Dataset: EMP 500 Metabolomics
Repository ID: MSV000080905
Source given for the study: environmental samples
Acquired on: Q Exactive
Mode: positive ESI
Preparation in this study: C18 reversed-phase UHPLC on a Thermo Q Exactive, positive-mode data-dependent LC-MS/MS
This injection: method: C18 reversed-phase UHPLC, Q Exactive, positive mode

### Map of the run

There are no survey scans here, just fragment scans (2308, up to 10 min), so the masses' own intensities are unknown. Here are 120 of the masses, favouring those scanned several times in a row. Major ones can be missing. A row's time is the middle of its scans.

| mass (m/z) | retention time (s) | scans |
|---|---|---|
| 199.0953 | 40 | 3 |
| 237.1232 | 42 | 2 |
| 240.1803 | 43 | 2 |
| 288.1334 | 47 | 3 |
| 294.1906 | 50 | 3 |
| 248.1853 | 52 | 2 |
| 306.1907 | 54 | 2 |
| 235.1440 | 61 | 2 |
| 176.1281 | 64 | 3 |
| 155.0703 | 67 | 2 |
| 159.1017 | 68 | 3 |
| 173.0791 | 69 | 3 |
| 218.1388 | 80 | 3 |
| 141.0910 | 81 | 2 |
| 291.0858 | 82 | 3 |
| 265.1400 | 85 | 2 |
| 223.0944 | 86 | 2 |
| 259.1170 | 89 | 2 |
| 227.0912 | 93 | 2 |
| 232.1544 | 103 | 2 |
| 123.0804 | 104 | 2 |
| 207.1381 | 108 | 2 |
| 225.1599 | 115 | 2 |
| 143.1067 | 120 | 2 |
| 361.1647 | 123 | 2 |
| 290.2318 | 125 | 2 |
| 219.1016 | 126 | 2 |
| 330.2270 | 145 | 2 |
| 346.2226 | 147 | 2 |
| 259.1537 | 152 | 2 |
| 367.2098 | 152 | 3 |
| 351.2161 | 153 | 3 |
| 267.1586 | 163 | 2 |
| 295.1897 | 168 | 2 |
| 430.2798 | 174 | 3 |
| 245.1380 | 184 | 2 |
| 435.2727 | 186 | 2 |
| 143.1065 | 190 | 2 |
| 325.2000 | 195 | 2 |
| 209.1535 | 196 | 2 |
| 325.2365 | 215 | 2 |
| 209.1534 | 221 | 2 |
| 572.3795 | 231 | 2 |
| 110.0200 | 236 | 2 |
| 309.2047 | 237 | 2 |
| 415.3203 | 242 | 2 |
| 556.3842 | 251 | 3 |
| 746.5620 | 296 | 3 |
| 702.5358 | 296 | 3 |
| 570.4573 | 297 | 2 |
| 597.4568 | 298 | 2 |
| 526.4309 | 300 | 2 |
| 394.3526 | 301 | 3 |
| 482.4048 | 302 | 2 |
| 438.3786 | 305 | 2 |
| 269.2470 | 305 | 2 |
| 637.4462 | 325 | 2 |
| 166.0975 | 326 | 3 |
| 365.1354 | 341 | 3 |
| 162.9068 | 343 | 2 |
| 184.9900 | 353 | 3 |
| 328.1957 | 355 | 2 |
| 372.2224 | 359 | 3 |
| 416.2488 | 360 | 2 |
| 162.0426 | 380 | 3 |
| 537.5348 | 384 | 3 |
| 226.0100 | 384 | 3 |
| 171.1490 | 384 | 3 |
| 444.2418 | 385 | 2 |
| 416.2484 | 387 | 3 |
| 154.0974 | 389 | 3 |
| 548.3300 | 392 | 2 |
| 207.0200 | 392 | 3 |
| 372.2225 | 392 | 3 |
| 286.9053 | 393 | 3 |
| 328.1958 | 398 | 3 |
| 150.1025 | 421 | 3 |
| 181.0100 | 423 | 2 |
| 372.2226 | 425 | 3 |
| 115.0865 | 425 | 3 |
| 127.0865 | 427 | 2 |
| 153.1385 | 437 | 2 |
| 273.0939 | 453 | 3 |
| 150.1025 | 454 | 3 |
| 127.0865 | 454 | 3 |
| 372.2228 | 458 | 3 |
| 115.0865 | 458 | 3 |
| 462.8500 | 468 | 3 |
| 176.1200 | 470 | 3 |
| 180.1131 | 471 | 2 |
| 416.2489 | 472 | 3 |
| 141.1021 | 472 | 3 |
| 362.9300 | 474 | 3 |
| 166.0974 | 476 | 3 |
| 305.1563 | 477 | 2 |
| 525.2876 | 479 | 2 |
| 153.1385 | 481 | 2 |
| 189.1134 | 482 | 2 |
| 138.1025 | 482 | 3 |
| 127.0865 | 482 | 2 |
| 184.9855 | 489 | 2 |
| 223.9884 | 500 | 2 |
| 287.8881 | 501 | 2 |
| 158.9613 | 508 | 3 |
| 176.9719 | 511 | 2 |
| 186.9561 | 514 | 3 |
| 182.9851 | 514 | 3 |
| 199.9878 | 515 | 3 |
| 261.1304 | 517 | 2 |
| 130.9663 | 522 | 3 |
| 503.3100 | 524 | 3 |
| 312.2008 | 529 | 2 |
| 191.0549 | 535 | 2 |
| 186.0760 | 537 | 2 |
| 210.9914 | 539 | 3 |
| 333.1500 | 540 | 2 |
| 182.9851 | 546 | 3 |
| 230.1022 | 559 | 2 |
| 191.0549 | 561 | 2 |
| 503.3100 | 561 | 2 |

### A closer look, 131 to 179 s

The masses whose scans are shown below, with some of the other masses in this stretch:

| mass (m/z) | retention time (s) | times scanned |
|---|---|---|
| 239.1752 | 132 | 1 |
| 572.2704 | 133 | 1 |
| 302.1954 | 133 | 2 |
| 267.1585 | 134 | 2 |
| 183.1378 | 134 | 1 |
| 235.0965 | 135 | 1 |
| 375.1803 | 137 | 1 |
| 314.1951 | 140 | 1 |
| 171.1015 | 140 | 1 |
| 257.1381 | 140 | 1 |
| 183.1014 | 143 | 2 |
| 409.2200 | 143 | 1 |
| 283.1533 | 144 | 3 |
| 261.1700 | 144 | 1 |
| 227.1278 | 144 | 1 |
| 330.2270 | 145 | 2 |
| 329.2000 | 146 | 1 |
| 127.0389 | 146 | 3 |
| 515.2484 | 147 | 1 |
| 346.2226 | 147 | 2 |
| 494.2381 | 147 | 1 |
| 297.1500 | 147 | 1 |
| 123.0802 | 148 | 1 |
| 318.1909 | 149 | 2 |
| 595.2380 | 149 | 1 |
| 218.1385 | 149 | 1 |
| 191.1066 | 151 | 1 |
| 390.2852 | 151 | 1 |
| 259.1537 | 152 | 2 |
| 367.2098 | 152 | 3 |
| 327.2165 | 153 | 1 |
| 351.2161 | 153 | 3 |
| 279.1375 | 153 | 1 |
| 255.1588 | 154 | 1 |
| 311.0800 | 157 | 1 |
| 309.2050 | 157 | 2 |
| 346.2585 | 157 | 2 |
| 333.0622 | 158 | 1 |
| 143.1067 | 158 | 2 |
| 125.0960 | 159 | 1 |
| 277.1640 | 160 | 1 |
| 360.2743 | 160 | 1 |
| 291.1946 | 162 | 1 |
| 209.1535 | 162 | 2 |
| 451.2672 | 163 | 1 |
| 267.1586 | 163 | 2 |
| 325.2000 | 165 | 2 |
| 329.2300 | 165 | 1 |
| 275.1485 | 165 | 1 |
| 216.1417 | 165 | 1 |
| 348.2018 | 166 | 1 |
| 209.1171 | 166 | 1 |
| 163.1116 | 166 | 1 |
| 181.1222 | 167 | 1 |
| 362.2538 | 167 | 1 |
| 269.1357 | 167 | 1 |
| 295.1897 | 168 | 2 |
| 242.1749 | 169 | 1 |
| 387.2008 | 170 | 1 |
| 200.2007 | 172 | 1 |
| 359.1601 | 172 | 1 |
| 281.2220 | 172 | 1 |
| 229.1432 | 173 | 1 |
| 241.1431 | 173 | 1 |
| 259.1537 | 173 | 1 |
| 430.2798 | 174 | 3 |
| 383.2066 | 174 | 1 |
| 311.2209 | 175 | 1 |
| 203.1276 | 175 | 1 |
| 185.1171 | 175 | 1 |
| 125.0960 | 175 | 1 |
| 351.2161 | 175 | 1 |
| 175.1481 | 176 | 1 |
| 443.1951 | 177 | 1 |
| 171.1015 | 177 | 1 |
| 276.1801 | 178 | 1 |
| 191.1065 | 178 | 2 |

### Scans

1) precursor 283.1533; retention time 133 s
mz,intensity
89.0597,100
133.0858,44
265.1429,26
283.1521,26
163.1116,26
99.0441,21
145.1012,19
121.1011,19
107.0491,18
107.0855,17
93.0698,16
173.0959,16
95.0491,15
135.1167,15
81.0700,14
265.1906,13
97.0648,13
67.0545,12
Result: Ion formula probably C15H23O5+.
Peak assignments:
67.0545: C5H7+
81.0700: C6H9+
89.0597: C4H9O2+ (loss of C11H14O3)
93.0698: C7H9+ (loss of C8H14O5)
95.0491: C6H7O+ (loss of C9H16O4)
97.0648: C6H9O+ (loss of C9H14O4)
99.0441: C5H7O2+ (loss of C10H16O3)
107.0491: C7H7O+ (loss of C8H16O4)
107.0855: C8H11+ (loss of C7H12O5)
121.1011: C9H13+ (loss of C6H10O5)
133.0858: C6H13O3+ (loss of C9H10O2)
135.1167: C10H15+ (loss of C5H8O5)
145.1012: C11H13+ (loss of C4H10O5)
163.1116: C11H15O+ (loss of C4H8O4)
173.0959: C12H13O+
265.1429: C15H21O4+ (loss of H2O)
283.1521: C15H23O5+ (precursor)

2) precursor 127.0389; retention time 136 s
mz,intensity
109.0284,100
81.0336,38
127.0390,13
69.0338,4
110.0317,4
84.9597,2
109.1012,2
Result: Ion formula C6H7O3+; adduct and structure open.
Peak assignments:
69.0338: C4H5O+ (loss of C2H2O2)
81.0336: C5H5O+ (loss of CH2O2)
109.0284: C6H5O2+ (loss of H2O)
127.0390: C6H7O3+ (precursor)

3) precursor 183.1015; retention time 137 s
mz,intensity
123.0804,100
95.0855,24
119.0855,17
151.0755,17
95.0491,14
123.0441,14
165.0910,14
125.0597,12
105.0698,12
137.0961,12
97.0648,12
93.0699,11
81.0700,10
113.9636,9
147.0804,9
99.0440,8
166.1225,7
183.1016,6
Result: Ion formula C10H15O3+; adduct and structure open.
Peak assignments:
81.0700: C6H9+ (loss of C4H6O3)
93.0699: C7H9+ (loss of C3H6O3)
95.0491: C6H7O+ (loss of C4H8O2)
95.0855: C7H11+ (loss of C3H4O3)
97.0648: C6H9O+ (loss of C4H6O2)
99.0440: C5H7O2+ (loss of C5H8O)
105.0698: C8H9+ (loss of C2H6O3)
119.0855: C9H11+ (loss of CH2O2 + H2O)
123.0441: C7H7O2+ (loss of C3H8O)
123.0804: C8H11O+ (loss of C2H4O2)
125.0597: C7H9O2+ (loss of C3H6O)
137.0961: C9H13O+ (loss of CH2O2)
147.0804: C10H11O+ (loss of 2 H2O)
151.0755: C9H11O2+ (loss of CH4O)
165.0910: C10H13O2+ (loss of H2O)
183.1016: C10H15O3+ (precursor)

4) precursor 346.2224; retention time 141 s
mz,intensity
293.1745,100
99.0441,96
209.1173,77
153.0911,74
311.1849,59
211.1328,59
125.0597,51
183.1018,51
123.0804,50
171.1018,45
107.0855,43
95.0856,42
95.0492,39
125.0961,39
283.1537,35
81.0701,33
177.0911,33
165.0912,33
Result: Likely formula C17H28O6 ([M+NH4]+, ion C17H32NO6+).
Peak assignments:
81.0701: C6H9+
95.0492: C6H7O+
95.0856: C7H11+
99.0441: C5H7O2+
107.0855: C8H11+
123.0804: C8H11O+
125.0597: C7H9O2+
125.0961: C8H13O+
153.0911: C9H13O2+ (loss of C8H19NO4)
165.0912: C10H13O2+
171.1018: C9H15O3+ (loss of C8H17NO3)
177.0911: C11H13O2+
183.1018: C10H15O3+ (loss of C7H17NO3)
211.1328: C12H19O3+ (loss of C5H13NO3)
283.1537: C15H23O5+
293.1745: C17H25O4+ (loss of 2 H2O + NH3)
311.1849: C17H27O5+ (loss of H2O + NH3)

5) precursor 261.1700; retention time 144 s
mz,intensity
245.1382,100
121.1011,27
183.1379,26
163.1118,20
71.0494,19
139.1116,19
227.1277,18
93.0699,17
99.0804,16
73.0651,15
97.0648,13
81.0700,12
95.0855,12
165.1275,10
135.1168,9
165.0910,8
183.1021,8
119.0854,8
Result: Likely formula C13H24O5 ([M+H]+, ion C13H25O5+).
Peak assignments:
71.0494: C4H7O+ (loss of C9H18O4)
73.0651: C4H9O+ (loss of C9H16O4)
81.0700: C6H9+ (loss of C7H16O5)
93.0699: C7H9+
95.0855: C7H11+ (loss of C6H14O5)
97.0648: C6H9O+ (loss of C7H16O4)
99.0804: C6H11O+ (loss of C7H14O4)
119.0854: C9H11+
121.1011: C9H13+
135.1168: C10H15+
139.1116: C9H15O+ (loss of C4H10O4)
163.1118: C11H15O+
165.0910: C10H13O2+
165.1275: C11H17O+
183.1021: C10H15O3+
183.1379: C11H19O2+ (loss of C2H6O3)
227.1277: C12H19O4+
245.1382: C12H21O5+ (loss of CH4)

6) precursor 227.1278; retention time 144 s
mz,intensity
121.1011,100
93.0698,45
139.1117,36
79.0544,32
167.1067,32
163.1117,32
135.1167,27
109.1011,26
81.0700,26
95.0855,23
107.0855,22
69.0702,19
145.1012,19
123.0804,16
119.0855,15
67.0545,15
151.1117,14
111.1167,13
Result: Ion formula C12H19O4+; adduct and structure open.
Peak assignments:
67.0545: C5H7+ (loss of C7H12O4)
69.0702: C5H9+ (loss of C7H10O4)
79.0544: C6H7+ (loss of C6H12O4)
81.0700: C6H9+ (loss of C6H10O4)
93.0698: C7H9+ (loss of C5H10O4)
95.0855: C7H11+ (loss of C5H8O4)
107.0855: C8H11+ (loss of C4H8O4)
109.1011: C8H13+ (loss of C4H6O4)
111.1167: C8H15+ (loss of C4H4O4)
119.0855: C9H11+ (loss of C3H8O4)
121.1011: C9H13+ (loss of C3H6O4)
123.0804: C8H11O+ (loss of C4H8O3)
135.1167: C10H15+ (loss of C2H4O4)
139.1117: C9H15O+ (loss of C3H4O3)
145.1012: C11H13+
151.1117: C10H15O+ (loss of C2H4O3)
163.1117: C11H15O+ (loss of CH2O2 + H2O)
167.1067: C10H15O2+ (loss of C2H4O2)

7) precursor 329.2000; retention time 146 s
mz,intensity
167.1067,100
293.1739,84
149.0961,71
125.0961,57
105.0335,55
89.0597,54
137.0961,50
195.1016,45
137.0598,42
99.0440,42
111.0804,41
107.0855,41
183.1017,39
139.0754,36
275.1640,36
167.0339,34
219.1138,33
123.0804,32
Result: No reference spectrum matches. No confident formula. Fragments with one fitting formula: 149.0961 C10H13O+, 137.0961 C9H13O+, 125.0961 C8H13O+, 123.0804 C8H11O+, 111.0804 C7H11O+, 107.0855 C8H11+, 99.0440 C5H7O2+, 89.0597 C4H9O2+. Often a marker: 89.0597 (polyethylene glycol unit); isomers are possible.

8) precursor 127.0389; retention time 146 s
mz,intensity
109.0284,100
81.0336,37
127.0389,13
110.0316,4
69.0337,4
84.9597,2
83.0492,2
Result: Ion formula C6H7O3+; adduct and structure open.
Peak assignments:
81.0336: C5H5O+ (loss of CH2O2)
109.0284: C6H5O2+ (loss of H2O)
127.0389: C6H7O3+ (precursor)

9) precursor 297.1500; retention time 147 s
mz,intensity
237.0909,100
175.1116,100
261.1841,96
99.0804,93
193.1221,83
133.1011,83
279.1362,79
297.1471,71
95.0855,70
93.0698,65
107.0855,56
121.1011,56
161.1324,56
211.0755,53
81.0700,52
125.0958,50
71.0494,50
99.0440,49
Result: Ion formula probably C19H21O3+. This scan alone may not settle the call.
Chance of each structure for C19H20O3 [M+H]+:
acerogenin C, O=C1CCCCc2ccc(O)c(c2)Oc2ccc(cc2)CC1, p=0.06
Acerogenin L, O=C1CCCCc2ccc(cc2)Oc2cc(ccc2O)CC1, p=0.04
other, p=0.90
Peak assignments:
71.0494: C4H7O+
81.0700: C6H9+
93.0698: C7H9+
95.0855: C7H11+
99.0440: C5H7O2+ (loss of C14H14O)
99.0804: C6H11O+ (loss of C13H10O2)
107.0855: C8H11+ (loss of C11H10O3)
121.1011: C9H13+ (loss of C10H8O3)
125.0958: C8H13O+ (loss of C11H8O2)
133.1011: C10H13+ (loss of C9H8O3)
161.1324: C12H17+ (loss of C7H4O3)
175.1116: C12H15O+ (loss of C7H6O2)
193.1221: C12H17O2+ (loss of C7H4O)
211.0755: C14H11O2+ (loss of C5H10O)
237.0909: C16H13O2+ (loss of C3H8O)
297.1471: C19H21O3+ (precursor)

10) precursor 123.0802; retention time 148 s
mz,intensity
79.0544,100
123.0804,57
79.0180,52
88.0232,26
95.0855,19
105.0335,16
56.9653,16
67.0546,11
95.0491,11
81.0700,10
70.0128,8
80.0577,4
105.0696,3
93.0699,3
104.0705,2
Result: Likely formula C8H10O ([M+H]+, ion C8H11O+).
Peak assignments:
67.0546: C5H7+ (loss of C3H4O)
79.0180: C5H3O+ (loss of C3H8)
79.0544: C6H7+ (loss of C2H4O)
81.0700: C6H9+ (loss of C2H2O)
95.0491: C6H7O+ (loss of C2H4)
95.0855: C7H11+ (loss of CO)
123.0804: C8H11O+ (precursor)

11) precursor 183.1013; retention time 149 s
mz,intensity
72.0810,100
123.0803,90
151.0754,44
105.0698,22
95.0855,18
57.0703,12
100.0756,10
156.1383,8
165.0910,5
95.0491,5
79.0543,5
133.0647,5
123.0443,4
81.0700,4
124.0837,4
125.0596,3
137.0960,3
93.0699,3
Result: Likely formula C10H14O3 ([M+H]+, ion C10H15O3+).
Peak assignments:
57.0703: C4H9+ (loss of C6H6O3)
79.0543: C6H7+ (loss of C4H8O3)
95.0491: C6H7O+ (loss of C4H8O2)
95.0855: C7H11+ (loss of C3H4O3)
105.0698: C8H9+ (loss of C2H6O3)
123.0443: C7H7O2+ (loss of C3H8O)
123.0803: C8H11O+ (loss of C2H4O2)
133.0647: C9H9O+
151.0754: C9H11O2+ (loss of CH4O)
165.0910: C10H13O2+ (loss of H2O)

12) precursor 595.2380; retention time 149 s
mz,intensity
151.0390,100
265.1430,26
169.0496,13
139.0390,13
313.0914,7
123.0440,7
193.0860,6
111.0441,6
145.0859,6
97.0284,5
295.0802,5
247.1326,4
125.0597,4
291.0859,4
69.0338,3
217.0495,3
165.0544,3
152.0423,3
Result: Ion formula probably C29H39O13+.
Peak assignments:
97.0284: C5H5O2+
111.0441: C6H7O2+
123.0440: C7H7O2+
139.0390: C7H7O3+
145.0859: C7H13O3+
151.0390: C8H7O3+
169.0496: C8H9O4+
193.0860: C11H13O3+
247.1326: C15H19O3+
265.1430: C15H21O4+
295.0802: C14H15O7+
313.0914: C14H17O8+

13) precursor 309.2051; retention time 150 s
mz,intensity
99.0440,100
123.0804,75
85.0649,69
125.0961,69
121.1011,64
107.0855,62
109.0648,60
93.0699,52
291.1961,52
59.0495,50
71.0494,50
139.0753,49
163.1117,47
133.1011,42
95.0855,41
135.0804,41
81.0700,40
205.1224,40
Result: Ion formula C18H29O4+; adduct and structure open.
Peak assignments:
59.0495: C3H7O+
71.0494: C4H7O+
81.0700: C6H9+
85.0649: C5H9O+
93.0699: C7H9+
95.0855: C7H11+
99.0440: C5H7O2+
107.0855: C8H11+
109.0648: C7H9O+
121.1011: C9H13+ (loss of C9H16O4)
123.0804: C8H11O+ (loss of C10H18O3)
125.0961: C8H13O+ (loss of C10H16O3)
133.1011: C10H13+ (loss of C8H16O4)
135.0804: C9H11O+ (loss of C9H18O3)
139.0753: C8H11O2+ (loss of C10H18O2)
163.1117: C11H15O+ (loss of C7H14O3)
205.1224: C13H17O2+ (loss of C5H12O2)
291.1961: C18H27O3+ (loss of H2O)

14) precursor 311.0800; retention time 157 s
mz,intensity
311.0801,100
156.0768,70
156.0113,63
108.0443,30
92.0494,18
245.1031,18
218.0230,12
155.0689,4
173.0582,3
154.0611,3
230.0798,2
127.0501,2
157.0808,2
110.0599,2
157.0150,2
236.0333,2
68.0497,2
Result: C12H14N4O4S, seen as [M+H]+. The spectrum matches Sulfadimethoxine, COc1cc(NS(=O)(=O)c2ccc(N)cc2)nc(OC)n1 (MSI level 2). Ambiguous: Sulfadoxine (COc1ncnc(NS(=O)(=O)c2ccc(N)cc2)c1OC) fits too. (Benzenoids / Benzene and substituted derivatives).
Peak assignments:
92.0494: C6H6N+
108.0443: C6H6NO+
110.0599: C6H8NO+
127.0501: C5H7N2O2+ (loss of C7H8N2O2S)
154.0611: C6H8N3O2+ (loss of C6H7NO2S)
156.0113: C6H6NO2S+ (loss of C6H9N3O2)
156.0768: C6H10N3O2+ (loss of C6H5NO2S)
218.0230: C6H8N3O4S+ (loss of C6H7N)
245.1031: C12H13N4O2+ (loss of H2O2S)
311.0801: C12H15N4O4S+ (precursor)

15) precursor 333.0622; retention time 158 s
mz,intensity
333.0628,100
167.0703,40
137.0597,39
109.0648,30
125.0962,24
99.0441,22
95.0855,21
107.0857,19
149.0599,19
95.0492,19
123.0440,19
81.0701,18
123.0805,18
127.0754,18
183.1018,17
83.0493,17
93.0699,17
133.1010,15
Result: Appears at about the same time as scan 14, and the two masses fit one molecule, C12H14N4O4S, as [M+H]+ there and [M+Na]+ here. Going by this scan only: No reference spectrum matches. Tentative formulas, best first: C13H17O8S+, score 0.23. Fragments with one fitting formula: 133.1010 C10H13+, 127.0754 C7H11O2+, 125.0962 C8H13O+, 123.0805 C8H11O+, 123.0440 C7H7O2+, 109.0648 C7H9O+, 107.0857 C8H11+, 99.0441 C5H7O2+, 95.0855 C7H11+, 95.0492 C6H7O+, 93.0699 C7H9+, 83.0493 C5H7O+, 81.0701 C6H9+.

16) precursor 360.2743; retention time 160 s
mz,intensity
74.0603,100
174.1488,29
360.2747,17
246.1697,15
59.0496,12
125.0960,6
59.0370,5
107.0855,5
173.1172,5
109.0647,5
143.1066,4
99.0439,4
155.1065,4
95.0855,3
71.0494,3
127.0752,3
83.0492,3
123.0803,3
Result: Tentatively the lipid CAR 12:0;O (C19H37NO5, [M+H]+). This scan alone may not settle the call.
Peak assignments:
59.0496: C3H7O+
74.0603: C3H8NO+
107.0855: C8H11+
109.0647: C7H9O+
125.0960: C8H13O+
143.1066: C8H15O2+
173.1172: C9H17O3+ (loss of C10H21NO2)
174.1488: C9H20NO2+ (loss of C10H18O3)
246.1697: C12H24NO4+ (loss of C7H14O)
360.2747: C19H38NO5+ (precursor)

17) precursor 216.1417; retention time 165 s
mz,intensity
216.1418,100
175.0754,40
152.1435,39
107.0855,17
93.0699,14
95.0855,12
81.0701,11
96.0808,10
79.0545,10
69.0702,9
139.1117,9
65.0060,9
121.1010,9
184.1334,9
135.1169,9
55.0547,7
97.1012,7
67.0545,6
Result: Likely formula C11H21NOS ([M+H]+, ion C11H22NOS+).
Peak assignments:
55.0547: C4H7+ (loss of C7H15NOS)
65.0060: CH5OS+ (loss of C10H17N)
67.0545: C5H7+ (loss of C6H15NOS)
69.0702: C5H9+ (loss of C6H13NOS)
79.0545: C6H7+
81.0701: C6H9+ (loss of C5H13NOS)
93.0699: C7H9+
95.0855: C7H11+ (loss of C4H11NOS)
96.0808: C6H10N+ (loss of C5H12OS)
97.1012: C7H13+ (loss of C4H9NOS)
107.0855: C8H11+
121.1010: C9H13+
135.1169: C10H15+
139.1117: C9H15O+ (loss of C2H7NS)
152.1435: C10H18N+ (loss of CH4OS)
216.1418: C11H22NOS+ (precursor)

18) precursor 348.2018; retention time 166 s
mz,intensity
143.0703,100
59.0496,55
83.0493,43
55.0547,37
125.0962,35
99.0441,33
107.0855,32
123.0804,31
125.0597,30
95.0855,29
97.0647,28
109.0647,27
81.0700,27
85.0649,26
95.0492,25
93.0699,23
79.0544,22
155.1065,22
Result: Ion formula probably C16H30NO7+.
Peak assignments:
55.0547: C4H7+
59.0496: C3H7O+
79.0544: C6H7+
81.0700: C6H9+
83.0493: C5H7O+
85.0649: C5H9O+
93.0699: C7H9+
95.0492: C6H7O+
95.0855: C7H11+
97.0647: C6H9O+
99.0441: C5H7O2+
107.0855: C8H11+
109.0647: C7H9O+
123.0804: C8H11O+
125.0597: C7H9O2+
125.0962: C8H13O+
143.0703: C7H11O3+
155.1065: C9H15O2+ (loss of C7H15NO5)

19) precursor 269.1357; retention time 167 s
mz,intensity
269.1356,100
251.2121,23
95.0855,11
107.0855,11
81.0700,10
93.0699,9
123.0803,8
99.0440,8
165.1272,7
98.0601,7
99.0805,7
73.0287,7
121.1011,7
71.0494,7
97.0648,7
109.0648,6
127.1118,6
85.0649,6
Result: Ion formula C12H22NaO5+; adduct and structure open. This ion alone may not settle the call.
Peak assignments:
71.0494: C4H7O+ (loss of C8H15NaO4)
73.0287: C3H5O2+ (loss of C9H17NaO3)
81.0700: C6H9+ (loss of C6H13NaO5)
85.0649: C5H9O+ (loss of C7H13NaO4)
93.0699: C7H9+
95.0855: C7H11+ (loss of C5H11NaO5)
97.0648: C6H9O+ (loss of C6H13NaO4)
99.0440: C5H7O2+ (loss of C7H15NaO3)
99.0805: C6H11O+ (loss of C6H11NaO4)
107.0855: C8H11+
109.0648: C7H9O+
121.1011: C9H13+
123.0803: C8H11O+
127.1118: C8H15O+ (loss of C4H7NaO4)
165.1272: C11H17O+
269.1356: C12H22NaO5+ (precursor)

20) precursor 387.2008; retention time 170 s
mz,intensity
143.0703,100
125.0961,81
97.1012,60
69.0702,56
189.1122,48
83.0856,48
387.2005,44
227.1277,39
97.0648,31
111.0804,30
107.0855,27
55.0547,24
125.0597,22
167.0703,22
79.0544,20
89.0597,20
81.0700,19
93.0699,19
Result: Likely formula C19H30O8 ([M+H]+, ion C19H31O8+).
Peak assignments:
55.0547: C4H7+
69.0702: C5H9+
79.0544: C6H7+
81.0700: C6H9+
83.0856: C6H11+
89.0597: C4H9O2+
93.0699: C7H9+
97.0648: C6H9O+
97.1012: C7H13+
107.0855: C8H11+
111.0804: C7H11O+
125.0597: C7H9O2+
125.0961: C8H13O+
143.0703: C7H11O3+
167.0703: C9H11O3+
189.1122: C9H17O4+ (loss of C10H14O4)
227.1277: C12H19O4+ (loss of C7H12O4)
387.2005: C19H31O8+ (precursor)

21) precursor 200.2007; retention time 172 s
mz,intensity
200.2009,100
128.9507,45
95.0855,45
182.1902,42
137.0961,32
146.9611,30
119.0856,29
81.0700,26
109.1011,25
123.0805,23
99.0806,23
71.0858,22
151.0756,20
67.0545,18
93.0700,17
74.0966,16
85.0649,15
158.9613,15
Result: Ion formula C12H26NO+; adduct and structure open.
Peak assignments:
67.0545: C5H7+
71.0858: C5H11+ (loss of C7H15NO)
74.0966: C4H12N+ (loss of C8H14O)
81.0700: C6H9+
85.0649: C5H9O+ (loss of C7H17N)
93.0700: C7H9+
95.0855: C7H11+
99.0806: C6H11O+ (loss of C6H15N)
109.1011: C8H13+
182.1902: C12H24N+ (loss of H2O)
200.2009: C12H26NO+ (precursor)

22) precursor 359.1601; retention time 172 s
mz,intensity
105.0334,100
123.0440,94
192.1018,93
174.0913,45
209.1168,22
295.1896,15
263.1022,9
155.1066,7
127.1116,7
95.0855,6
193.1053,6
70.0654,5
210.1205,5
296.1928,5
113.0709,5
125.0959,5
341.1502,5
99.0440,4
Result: Likely formula C19H22N2O5 ([M+H]+, ion C19H23N2O5+).
Peak assignments:
70.0654: C4H8N+
95.0855: C7H11+
99.0440: C5H7O2+
105.0334: C7H5O+
113.0709: C5H9N2O+
123.0440: C7H7O2+
125.0959: C8H13O+
127.1116: C8H15O+
155.1066: C9H15O2+
174.0913: C11H12NO+ (loss of C8H11NO4)
192.1018: C11H14NO2+ (loss of C8H9NO3)
209.1168: C12H17O3+ (loss of C7H6N2O2)
263.1022: C13H15N2O4+ (loss of C6H8O)
341.1502: C19H21N2O4+ (loss of H2O)

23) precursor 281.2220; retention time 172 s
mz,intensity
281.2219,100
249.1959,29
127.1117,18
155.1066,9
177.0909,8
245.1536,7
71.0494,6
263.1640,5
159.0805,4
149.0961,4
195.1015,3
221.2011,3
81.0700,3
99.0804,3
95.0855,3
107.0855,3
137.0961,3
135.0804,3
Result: Ion formula probably C16H29N2O2+.
Peak assignments:
71.0494: C4H7O+
81.0700: C6H9+
95.0855: C7H11+ (loss of C9H18N2O2)
99.0804: C6H11O+ (loss of C10H18N2O)
107.0855: C8H11+ (loss of C8H18N2O2)
127.1117: C8H15O+ (loss of C8H14N2O)
135.0804: C9H11O+ (loss of C7H18N2O)
137.0961: C9H13O+ (loss of C7H16N2O)
149.0961: C10H13O+ (loss of C6H16N2O)
155.1066: C9H15O2+ (loss of C7H14N2)
221.2011: C14H25N2+ (loss of C2H4O2)
249.1959: C15H25N2O+ (loss of CH4O)
281.2219: C16H29N2O2+ (precursor)

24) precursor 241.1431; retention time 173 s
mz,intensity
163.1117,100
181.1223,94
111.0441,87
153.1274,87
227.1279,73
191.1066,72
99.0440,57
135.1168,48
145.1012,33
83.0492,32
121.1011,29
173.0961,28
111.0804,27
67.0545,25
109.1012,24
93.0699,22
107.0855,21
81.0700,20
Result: Likely formula C13H20O4 ([M+H]+, ion C13H21O4+).
Chance of each structure for C13H20O4 [M+H]+:
methyl 7-(3-hydroxy-5-oxocyclopenten-1-yl)heptanoate, COC(=O)CCCCCCC1=CC(O)CC1=O, p=0.09
methyl 7-(2,5-dioxocyclopentyl)heptanoate, COC(=O)CCCCCCC1C(=O)CCC1=O, p=0.09
methyl 7-(2-methyl-5-oxo-2H-furan-4-yl)heptanoate, COC(=O)CCCCCCC1=CC(C)OC1=O, p=0.04
methyl 7-(4-hydroxy-5-oxocyclopenten-1-yl)heptanoate, COC(=O)CCCCCCC1=CCC(O)C1=O, p=0.04
other, p=0.74
Peak assignments:
67.0545: C5H7+ (loss of C8H14O4)
81.0700: C6H9+ (loss of C7H12O4)
83.0492: C5H7O+ (loss of C8H14O3)
93.0699: C7H9+ (loss of C6H12O4)
99.0440: C5H7O2+ (loss of C8H14O2)
107.0855: C8H11+ (loss of C5H10O4)
109.1012: C8H13+ (loss of C5H8O4)
111.0441: C6H7O2+ (loss of C7H14O2)
111.0804: C7H11O+ (loss of C6H10O3)
121.1011: C9H13+ (loss of C4H8O4)
135.1168: C10H15+ (loss of C3H6O4)
145.1012: C11H13+
153.1274: C10H17O+ (loss of C3H4O3)
163.1117: C11H15O+ (loss of C2H6O3)
173.0961: C12H13O+
181.1223: C11H17O2+ (loss of C2H4O2)
191.1066: C12H15O2+
227.1279: C12H19O4+ (loss of CH2)

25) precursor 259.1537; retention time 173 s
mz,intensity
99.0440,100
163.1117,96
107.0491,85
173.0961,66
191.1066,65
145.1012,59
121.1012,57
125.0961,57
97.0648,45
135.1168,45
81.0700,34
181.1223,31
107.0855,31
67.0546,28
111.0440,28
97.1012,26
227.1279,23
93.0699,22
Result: Likely formula C13H22O5 ([M+H]+, ion C13H23O5+).
Peak assignments:
67.0546: C5H7+ (loss of C8H16O5)
81.0700: C6H9+ (loss of C7H14O5)
93.0699: C7H9+ (loss of C6H14O5)
97.0648: C6H9O+ (loss of C7H14O4)
97.1012: C7H13+ (loss of C6H10O5)
99.0440: C5H7O2+ (loss of C8H16O3)
107.0491: C7H7O+
107.0855: C8H11+ (loss of C5H12O5)
111.0440: C6H7O2+ (loss of C7H16O3)
121.1012: C9H13+ (loss of C4H10O5)
125.0961: C8H13O+ (loss of C5H10O4)
135.1168: C10H15+ (loss of C3H8O5)
145.1012: C11H13+
163.1117: C11H15O+
173.0961: C12H13O+
181.1223: C11H17O2+ (loss of C2H6O3)
191.1066: C12H15O2+
227.1279: C12H19O4+ (loss of CH4O)

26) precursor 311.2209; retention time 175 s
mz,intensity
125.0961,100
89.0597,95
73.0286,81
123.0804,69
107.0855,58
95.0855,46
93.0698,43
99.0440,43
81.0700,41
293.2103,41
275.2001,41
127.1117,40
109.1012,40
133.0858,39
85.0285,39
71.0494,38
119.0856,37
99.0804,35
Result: Likely formula C18H30O4 ([M+H]+, ion C18H31O4+).
Peak assignments:
71.0494: C4H7O+
73.0286: C3H5O2+
81.0700: C6H9+
85.0285: C4H5O2+
93.0698: C7H9+
95.0855: C7H11+
99.0440: C5H7O2+
99.0804: C6H11O+
107.0855: C8H11+
109.1012: C8H13+
119.0856: C9H11+ (loss of C9H20O4)
123.0804: C8H11O+ (loss of C10H20O3)
125.0961: C8H13O+ (loss of C10H18O3)
127.1117: C8H15O+ (loss of C10H16O3)
275.2001: C18H27O2+ (loss of 2 H2O)
293.2103: C18H29O3+ (loss of H2O)

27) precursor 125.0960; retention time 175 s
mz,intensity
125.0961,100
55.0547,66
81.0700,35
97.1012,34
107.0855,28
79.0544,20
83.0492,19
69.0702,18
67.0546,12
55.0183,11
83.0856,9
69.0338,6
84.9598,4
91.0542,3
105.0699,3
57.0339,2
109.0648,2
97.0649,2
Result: Ion formula C8H13O+; adduct and structure open. Possibly formed in the source.
Peak assignments:
55.0183: C3H3O+ (loss of C5H10)
55.0547: C4H7+ (loss of C4H6O)
67.0546: C5H7+ (loss of C3H6O)
69.0338: C4H5O+ (loss of C4H8)
69.0702: C5H9+ (loss of C3H4O)
79.0544: C6H7+ (loss of C2H6O)
81.0700: C6H9+ (loss of C2H4O)
83.0492: C5H7O+ (loss of C3H6)
83.0856: C6H11+ (loss of C2H2O)
91.0542: C7H7+
97.1012: C7H13+ (loss of CO)
107.0855: C8H11+ (loss of H2O)
125.0961: C8H13O+ (precursor)

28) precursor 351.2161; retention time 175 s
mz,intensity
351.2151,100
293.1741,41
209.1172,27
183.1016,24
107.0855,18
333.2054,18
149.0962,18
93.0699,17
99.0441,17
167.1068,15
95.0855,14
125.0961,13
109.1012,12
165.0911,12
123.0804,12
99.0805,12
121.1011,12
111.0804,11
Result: Ion formula C20H31O5+; adduct and structure open.
Peak assignments:
93.0699: C7H9+
95.0855: C7H11+
99.0441: C5H7O2+
99.0805: C6H11O+
107.0855: C8H11+
109.1012: C8H13+
111.0804: C7H11O+
121.1011: C9H13+
123.0804: C8H11O+
125.0961: C8H13O+
149.0962: C10H13O+
165.0911: C10H13O2+ (loss of C10H18O3)
167.1068: C10H15O2+ (loss of C10H16O3)
183.1016: C10H15O3+ (loss of C10H16O2)
209.1172: C12H17O3+ (loss of C8H14O2)
293.1741: C17H25O4+ (loss of C3H6O)
333.2054: C20H29O4+ (loss of H2O)
351.2151: C20H31O5+ (precursor)

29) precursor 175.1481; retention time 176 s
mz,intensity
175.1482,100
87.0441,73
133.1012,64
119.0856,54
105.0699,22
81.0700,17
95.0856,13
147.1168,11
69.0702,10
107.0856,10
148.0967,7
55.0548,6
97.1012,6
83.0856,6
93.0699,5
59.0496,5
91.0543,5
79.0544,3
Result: Ion formula C13H19+; adduct and structure open.
Peak assignments:
55.0548: C4H7+ (loss of C9H12)
69.0702: C5H9+ (loss of C8H10)
79.0544: C6H7+ (loss of C7H12)
81.0700: C6H9+ (loss of C7H10)
83.0856: C6H11+ (loss of C7H8)
91.0543: C7H7+ (loss of C6H12)
93.0699: C7H9+ (loss of C6H10)
95.0856: C7H11+ (loss of C6H8)
97.1012: C7H13+ (loss of C6H6)
105.0699: C8H9+ (loss of C5H10)
107.0856: C8H11+ (loss of C5H8)
119.0856: C9H11+ (loss of C4H8)
133.1012: C10H13+ (loss of C3H6)
147.1168: C11H15+ (loss of C2H4)
175.1482: C13H19+ (precursor)

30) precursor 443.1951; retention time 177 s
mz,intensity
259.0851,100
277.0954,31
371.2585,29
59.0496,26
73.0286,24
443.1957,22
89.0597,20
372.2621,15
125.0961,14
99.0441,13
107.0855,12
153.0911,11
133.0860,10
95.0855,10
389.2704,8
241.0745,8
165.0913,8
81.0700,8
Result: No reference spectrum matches. No confident formula. Fragments with one fitting formula: 133.0860 C6H13O3+, 125.0961 C8H13O+, 107.0855 C8H11+, 99.0441 C5H7O2+, 95.0855 C7H11+, 89.0597 C4H9O2+, 81.0700 C6H9+, 73.0286 C3H5O2+, 59.0496 C3H7O+. Often a marker: 89.0597 (polyethylene glycol unit); isomers are possible.

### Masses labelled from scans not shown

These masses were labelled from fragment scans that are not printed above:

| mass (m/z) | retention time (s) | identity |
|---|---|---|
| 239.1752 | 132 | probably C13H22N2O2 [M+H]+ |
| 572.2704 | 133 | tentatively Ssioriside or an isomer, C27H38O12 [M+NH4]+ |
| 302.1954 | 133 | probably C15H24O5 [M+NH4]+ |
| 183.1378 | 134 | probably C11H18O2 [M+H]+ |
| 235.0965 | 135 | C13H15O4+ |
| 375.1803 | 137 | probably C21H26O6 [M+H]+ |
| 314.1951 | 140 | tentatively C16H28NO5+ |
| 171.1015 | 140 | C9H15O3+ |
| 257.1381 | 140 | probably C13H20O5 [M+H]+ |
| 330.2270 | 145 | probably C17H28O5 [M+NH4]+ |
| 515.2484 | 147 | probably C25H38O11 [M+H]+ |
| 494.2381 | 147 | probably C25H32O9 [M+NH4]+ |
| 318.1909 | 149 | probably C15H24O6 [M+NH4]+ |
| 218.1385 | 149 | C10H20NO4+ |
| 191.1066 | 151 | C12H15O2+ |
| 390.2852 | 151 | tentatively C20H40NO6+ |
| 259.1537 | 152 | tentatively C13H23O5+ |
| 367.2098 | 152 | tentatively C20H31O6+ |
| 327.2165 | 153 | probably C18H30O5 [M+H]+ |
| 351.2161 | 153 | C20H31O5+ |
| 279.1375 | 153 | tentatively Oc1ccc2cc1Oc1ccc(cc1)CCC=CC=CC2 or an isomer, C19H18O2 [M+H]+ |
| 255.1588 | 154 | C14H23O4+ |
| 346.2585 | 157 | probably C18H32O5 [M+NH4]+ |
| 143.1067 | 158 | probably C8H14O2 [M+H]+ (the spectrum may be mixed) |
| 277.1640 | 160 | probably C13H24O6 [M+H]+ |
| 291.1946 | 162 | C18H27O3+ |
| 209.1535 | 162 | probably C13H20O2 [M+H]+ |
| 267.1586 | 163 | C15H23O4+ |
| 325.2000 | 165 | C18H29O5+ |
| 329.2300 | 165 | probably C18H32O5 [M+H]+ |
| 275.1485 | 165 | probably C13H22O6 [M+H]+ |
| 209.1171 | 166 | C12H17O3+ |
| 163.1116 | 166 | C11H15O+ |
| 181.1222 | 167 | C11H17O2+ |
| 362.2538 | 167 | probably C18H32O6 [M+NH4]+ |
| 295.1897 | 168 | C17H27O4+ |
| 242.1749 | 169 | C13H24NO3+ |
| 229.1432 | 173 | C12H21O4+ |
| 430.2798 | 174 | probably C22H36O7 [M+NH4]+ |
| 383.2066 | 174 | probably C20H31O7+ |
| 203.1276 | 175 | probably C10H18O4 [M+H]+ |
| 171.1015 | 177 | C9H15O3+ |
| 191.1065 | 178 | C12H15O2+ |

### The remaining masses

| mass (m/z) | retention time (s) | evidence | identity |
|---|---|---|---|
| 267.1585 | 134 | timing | probably [M+H-H2O]+ of the molecule that gives 302.1954 (C15H24O5) |
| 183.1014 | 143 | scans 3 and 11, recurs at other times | probably C10H14O3 [M+H]+ (perhaps background, or a peak's tail) |
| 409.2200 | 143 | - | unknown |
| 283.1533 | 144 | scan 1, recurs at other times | tentatively C15H23O5+ (perhaps background, or a peak's tail) |
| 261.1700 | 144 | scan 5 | probably C13H24O5 [M+H]+ |
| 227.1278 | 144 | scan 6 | C12H19O4+ |
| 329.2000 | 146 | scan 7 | unknown |
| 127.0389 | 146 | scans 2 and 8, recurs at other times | C6H7O3+ (perhaps background, or a peak's tail) |
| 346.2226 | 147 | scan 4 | probably C17H28O6 [M+NH4]+ |
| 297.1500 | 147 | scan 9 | tentatively C19H21O3+ |
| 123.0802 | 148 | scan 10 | probably C8H10O [M+H]+ |
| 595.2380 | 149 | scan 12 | tentatively C29H39O13+ |
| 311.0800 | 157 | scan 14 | putatively Sulfadimethoxine or an isomer, C12H14N4O4S [M+H]+, often an added standard |
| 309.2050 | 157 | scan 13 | C18H29O4+ |
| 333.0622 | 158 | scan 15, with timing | probably [M+Na]+ of the molecule that gives 311.0800 (putatively Sulfadimethoxine or an isomer), often an added standard |
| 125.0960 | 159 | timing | probably [M+H-H2O]+ of the molecule that gives 143.1067 (C8H14O2) |
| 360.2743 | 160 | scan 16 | tentatively CAR 12:0;O, C19H37NO5 [M+H]+ |
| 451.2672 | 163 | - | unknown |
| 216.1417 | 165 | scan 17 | probably C11H21NOS [M+H]+ |
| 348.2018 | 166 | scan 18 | tentatively C16H30NO7+ |
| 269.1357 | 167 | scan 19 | probably C12H22NaO5+ |
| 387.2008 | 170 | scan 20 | probably C19H30O8 [M+H]+ |
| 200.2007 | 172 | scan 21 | C12H26NO+ |
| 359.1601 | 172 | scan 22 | probably C19H22N2O5 [M+H]+ |
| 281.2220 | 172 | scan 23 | tentatively C16H29N2O2+ |
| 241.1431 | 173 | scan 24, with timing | probably [M+H-H2O]+ of the molecule that gives 259.1537 (C13H22O5) |
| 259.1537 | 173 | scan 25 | probably C13H22O5 [M+H]+ |
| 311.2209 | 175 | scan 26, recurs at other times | probably C18H30O4 [M+H]+ (perhaps background, or a peak's tail) |
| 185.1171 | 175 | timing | probably [M+H-H2O]+ of the molecule that gives 203.1276 (C10H18O4) |
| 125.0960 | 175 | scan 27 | C8H13O+ |
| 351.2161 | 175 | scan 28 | C20H31O5+ |
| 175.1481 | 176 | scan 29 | C13H19+ |
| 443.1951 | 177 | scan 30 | unknown |
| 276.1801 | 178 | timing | probably [M+NH4]+ of the molecule that gives 259.1537 (C13H22O5) |

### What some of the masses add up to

- At 133 s, 2 masses probably come from one molecule, C15H24O5: 302.1954 [M+NH4]+ and 267.1585 [M+H-H2O]+.
- At 157 s, 2 masses probably come from one molecule, putatively Sulfadimethoxine or an isomer (C12H14N4O4S), often an added standard: 311.0800 [M+H]+ and 333.0622 [M+Na]+.
- At 158 s, 2 masses probably come from one molecule, C8H14O2: 143.1067 [M+H]+ and 125.0960 [M+H-H2O]+.
- At 173 s, 3 masses probably come from one molecule, C13H22O5: 259.1537 [M+H]+, 276.1801 [M+NH4]+ and 241.1431 [M+H-H2O]+.
- At 175 s, 2 masses probably come from one molecule, C10H18O4: 203.1276 [M+H]+ and 185.1171 [M+H-H2O]+.